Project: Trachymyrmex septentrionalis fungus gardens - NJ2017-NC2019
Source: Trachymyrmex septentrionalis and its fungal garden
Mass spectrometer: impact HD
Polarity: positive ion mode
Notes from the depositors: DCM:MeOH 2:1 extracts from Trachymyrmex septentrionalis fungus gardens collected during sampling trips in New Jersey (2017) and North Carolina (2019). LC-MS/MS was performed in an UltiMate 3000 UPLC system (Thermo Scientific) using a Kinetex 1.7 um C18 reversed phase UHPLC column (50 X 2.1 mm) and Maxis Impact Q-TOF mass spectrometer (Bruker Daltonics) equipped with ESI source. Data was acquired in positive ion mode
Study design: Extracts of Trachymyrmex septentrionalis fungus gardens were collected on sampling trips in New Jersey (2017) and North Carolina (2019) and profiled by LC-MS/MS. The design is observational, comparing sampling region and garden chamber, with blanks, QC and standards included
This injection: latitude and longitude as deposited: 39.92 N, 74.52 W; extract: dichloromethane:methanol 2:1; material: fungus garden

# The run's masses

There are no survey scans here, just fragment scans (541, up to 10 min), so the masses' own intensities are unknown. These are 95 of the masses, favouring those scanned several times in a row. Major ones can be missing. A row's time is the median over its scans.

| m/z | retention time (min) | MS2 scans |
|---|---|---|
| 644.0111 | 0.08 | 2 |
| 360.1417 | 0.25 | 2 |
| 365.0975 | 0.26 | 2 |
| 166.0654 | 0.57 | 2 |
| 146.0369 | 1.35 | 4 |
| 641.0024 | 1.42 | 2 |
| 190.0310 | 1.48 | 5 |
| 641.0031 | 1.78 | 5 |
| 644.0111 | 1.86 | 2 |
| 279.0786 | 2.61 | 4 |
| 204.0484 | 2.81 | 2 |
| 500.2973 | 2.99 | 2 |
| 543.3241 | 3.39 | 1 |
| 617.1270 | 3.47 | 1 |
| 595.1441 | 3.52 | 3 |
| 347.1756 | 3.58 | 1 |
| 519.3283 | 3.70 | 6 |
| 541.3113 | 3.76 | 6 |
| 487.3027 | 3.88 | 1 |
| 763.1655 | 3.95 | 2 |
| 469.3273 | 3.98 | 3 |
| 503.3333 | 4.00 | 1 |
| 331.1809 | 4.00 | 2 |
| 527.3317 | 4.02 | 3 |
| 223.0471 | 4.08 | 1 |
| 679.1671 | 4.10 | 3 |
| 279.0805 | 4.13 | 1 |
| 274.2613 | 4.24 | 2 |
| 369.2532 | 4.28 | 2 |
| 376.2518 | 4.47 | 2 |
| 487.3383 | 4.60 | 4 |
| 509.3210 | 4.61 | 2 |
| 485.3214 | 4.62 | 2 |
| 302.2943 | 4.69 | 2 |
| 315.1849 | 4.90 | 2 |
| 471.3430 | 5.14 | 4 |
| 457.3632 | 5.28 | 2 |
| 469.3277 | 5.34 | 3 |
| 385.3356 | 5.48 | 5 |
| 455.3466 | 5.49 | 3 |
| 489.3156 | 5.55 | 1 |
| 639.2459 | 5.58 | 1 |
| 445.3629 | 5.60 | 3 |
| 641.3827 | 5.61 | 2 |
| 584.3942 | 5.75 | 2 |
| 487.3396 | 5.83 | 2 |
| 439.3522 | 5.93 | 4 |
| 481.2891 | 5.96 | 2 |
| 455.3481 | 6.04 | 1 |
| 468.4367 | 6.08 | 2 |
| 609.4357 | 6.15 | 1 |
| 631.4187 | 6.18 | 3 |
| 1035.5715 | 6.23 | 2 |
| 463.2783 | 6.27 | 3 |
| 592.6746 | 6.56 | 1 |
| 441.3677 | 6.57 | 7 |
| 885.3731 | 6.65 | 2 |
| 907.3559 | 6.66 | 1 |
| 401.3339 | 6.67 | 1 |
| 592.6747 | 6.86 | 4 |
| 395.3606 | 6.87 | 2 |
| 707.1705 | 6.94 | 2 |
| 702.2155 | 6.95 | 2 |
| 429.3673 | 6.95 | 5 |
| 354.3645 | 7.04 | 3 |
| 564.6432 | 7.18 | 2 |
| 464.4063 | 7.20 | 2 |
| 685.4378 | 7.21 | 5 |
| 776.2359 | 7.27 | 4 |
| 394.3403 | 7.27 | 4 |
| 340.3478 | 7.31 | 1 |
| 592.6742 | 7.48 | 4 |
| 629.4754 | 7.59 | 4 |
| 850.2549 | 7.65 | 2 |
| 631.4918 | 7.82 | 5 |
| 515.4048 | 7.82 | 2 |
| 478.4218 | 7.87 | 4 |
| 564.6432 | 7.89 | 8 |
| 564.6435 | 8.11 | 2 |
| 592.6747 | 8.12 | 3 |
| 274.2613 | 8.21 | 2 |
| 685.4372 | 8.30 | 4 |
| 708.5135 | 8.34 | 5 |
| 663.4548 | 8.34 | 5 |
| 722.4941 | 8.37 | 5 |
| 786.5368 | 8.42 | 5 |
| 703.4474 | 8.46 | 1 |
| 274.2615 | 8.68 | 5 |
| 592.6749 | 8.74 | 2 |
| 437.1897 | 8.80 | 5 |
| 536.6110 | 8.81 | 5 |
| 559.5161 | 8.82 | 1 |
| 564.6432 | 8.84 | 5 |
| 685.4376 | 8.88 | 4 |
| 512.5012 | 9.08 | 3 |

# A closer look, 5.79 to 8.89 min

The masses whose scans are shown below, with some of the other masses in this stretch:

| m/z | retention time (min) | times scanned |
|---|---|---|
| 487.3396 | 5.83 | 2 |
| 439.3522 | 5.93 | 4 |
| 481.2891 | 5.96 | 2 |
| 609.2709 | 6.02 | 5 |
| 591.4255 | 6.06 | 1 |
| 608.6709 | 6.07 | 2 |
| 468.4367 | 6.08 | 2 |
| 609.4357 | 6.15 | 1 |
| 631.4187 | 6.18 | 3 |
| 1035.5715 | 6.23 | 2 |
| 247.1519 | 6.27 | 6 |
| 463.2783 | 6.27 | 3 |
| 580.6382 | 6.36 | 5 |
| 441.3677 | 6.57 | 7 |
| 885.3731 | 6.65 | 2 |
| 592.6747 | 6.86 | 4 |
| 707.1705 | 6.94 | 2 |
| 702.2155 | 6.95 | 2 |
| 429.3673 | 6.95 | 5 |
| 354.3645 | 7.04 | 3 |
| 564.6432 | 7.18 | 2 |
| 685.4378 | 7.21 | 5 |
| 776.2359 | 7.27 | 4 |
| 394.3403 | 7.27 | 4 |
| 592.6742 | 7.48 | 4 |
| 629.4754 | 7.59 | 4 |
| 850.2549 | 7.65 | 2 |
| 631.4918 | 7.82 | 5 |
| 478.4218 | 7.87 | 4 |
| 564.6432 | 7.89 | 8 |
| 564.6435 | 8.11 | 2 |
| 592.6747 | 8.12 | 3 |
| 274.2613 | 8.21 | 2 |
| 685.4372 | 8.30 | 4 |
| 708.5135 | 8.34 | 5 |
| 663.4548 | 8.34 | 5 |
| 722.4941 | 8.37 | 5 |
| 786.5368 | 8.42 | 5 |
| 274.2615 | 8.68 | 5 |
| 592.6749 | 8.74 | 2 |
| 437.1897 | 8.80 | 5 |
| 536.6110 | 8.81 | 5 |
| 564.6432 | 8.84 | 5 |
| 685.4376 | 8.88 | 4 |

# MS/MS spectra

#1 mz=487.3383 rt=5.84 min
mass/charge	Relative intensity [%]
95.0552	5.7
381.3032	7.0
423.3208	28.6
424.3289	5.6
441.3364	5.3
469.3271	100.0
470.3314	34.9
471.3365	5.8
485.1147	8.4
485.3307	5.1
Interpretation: Precursor loses H2O to 469.3271, CH2O2 + H2O to 423.3208.

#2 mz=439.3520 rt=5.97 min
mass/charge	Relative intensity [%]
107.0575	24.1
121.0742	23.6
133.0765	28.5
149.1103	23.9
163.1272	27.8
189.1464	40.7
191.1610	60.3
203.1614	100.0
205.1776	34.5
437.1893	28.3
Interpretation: Small ions: 133.0765 C8H9N2+.

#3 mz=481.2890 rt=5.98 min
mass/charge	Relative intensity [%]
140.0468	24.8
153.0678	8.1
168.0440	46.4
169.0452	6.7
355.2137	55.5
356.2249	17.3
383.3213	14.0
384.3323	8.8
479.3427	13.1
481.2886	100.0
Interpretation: Candidate ion formulas, none certain: C23H42N2NaO7+ 0.10.

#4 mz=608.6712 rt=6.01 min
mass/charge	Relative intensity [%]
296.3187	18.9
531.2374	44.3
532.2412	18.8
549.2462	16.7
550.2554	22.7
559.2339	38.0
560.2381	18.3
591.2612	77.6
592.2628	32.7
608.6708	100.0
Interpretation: Tentative composition C41H86NO+. This spectrum alone may not be enough to confirm it. Some main peaks are unassigned, so the spectrum may be mixed.

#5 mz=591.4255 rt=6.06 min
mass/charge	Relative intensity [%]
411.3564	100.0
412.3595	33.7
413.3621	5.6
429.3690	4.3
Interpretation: Tentative composition C35H59O7+. This scan alone may not settle the call. Some main peaks are unassigned, so the spectrum may be mixed.

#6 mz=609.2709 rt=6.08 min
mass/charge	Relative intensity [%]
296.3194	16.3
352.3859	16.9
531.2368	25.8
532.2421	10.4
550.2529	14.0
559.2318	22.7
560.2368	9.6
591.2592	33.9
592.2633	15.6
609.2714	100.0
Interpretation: Tentative composition C34H41O10+.

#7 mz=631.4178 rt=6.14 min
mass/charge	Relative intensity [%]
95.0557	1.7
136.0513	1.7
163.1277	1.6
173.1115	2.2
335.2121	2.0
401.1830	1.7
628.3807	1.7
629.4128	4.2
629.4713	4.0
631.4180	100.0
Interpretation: Tentative composition C35H60NaO8+. This scan alone may not settle the call.

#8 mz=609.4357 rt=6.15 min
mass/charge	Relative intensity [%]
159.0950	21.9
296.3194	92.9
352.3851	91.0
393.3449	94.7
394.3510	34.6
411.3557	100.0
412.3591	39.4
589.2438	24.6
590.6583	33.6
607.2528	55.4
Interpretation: Tentative composition C35H61O8+. This ion alone may not settle the call.

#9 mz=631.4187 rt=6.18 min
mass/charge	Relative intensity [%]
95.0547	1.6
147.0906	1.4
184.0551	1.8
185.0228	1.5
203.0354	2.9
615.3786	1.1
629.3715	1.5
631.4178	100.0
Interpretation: Tentative composition C35H60NaO8+. This scan alone may not settle the call.

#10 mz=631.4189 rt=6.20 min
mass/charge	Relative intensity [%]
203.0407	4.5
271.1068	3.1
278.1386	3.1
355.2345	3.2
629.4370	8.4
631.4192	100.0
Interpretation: Tentative composition C35H60NaO8+. This scan alone may not settle the call.

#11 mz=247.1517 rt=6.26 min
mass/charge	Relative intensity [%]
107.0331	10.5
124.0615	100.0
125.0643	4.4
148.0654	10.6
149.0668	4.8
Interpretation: Not annotated.

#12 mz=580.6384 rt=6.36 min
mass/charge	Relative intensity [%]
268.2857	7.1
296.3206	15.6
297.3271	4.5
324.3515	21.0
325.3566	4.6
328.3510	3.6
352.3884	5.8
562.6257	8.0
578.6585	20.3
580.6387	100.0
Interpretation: Precursor loses H2O to 562.6257.

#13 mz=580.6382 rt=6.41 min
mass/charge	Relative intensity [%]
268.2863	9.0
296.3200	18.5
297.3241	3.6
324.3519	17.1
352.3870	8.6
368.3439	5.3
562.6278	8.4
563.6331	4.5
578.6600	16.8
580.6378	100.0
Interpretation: Precursor loses H2O to 562.6278.

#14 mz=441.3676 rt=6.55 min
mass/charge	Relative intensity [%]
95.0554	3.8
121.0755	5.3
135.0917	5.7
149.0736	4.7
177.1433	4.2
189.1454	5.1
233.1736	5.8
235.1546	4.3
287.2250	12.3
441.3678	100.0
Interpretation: Small ions: 135.0917 C8H11N2+, 121.0755 C7H9N2+.

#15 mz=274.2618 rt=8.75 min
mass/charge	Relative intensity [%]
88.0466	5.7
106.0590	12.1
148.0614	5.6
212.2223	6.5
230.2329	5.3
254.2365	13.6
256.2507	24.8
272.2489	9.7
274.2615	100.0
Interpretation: Precursor loses H2O to 256.2507.

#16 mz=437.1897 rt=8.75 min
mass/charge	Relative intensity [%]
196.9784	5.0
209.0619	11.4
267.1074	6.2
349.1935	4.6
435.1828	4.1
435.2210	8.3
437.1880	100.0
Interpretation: Tentative composition C25H29N2O3S+. This scan alone may not settle the call.

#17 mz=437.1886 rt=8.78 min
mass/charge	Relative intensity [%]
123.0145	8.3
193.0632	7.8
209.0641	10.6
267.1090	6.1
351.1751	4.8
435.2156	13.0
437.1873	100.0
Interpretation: Tentative composition C25H29N2O3S+. This scan alone may not settle the call.

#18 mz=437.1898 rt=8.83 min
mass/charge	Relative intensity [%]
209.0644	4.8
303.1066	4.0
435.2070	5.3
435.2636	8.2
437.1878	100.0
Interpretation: Tentative composition C25H29N2O3S+. This scan alone may not settle the call.

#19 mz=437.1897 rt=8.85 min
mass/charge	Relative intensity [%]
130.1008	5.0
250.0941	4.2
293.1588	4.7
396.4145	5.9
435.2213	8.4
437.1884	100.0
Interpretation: Tentative composition C25H29N2O3S+. This scan alone may not settle the call.

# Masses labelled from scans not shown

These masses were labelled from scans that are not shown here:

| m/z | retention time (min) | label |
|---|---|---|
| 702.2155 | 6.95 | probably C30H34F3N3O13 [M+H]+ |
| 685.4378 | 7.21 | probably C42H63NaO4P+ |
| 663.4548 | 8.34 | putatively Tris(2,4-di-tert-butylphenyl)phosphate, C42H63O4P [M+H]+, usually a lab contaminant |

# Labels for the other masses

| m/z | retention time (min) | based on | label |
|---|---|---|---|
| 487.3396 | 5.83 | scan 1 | unassigned |
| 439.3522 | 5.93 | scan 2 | unassigned |
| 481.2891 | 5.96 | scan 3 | unassigned |
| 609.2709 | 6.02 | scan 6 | tentatively C34H41O10+ |
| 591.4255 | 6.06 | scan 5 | tentatively C35H59O7+ (the spectrum may be mixed) |
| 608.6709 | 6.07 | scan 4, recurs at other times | tentatively C41H86NO+ (the spectrum may be mixed) (perhaps background, or a peak's tail) |
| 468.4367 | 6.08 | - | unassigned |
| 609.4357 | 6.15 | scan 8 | tentatively C35H61O8+ |
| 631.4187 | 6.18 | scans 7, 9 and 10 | tentatively C35H60NaO8+ |
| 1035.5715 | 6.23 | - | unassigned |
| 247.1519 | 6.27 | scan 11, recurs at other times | unassigned (perhaps background, or a peak's tail) |
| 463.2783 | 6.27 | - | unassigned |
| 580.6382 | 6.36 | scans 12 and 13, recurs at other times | unassigned (perhaps background, or a peak's tail) |
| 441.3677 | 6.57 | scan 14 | unassigned |
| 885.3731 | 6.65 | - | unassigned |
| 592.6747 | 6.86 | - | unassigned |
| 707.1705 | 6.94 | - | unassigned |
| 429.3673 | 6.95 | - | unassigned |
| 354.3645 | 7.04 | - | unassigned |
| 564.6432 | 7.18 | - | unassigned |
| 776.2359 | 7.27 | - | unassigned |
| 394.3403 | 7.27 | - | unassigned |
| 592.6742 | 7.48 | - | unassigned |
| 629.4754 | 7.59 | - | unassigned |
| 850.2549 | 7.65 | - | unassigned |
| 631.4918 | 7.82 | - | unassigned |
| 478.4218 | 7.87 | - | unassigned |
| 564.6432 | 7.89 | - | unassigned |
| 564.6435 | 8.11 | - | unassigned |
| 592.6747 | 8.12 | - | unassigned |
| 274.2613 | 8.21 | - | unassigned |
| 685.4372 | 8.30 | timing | probably [M+Na]+ of the molecule that gives 663.4548 (putatively Tris(2,4-di-tert-butylphenyl)phosphate), usually a lab contaminant |
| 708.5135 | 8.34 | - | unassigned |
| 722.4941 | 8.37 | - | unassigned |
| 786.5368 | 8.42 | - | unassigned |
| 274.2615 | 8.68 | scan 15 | unassigned |
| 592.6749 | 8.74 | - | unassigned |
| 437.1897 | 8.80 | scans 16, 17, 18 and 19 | tentatively C25H29N2O3S+ |
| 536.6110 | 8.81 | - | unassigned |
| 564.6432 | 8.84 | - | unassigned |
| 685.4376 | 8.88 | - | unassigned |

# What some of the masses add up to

- At 8.34 min, 2 masses probably come from one molecule, putatively Tris(2,4-di-tert-butylphenyl)phosphate (C42H63O4P), usually a lab contaminant: 663.4548 [M+H]+ and 685.4372 [M+Na]+.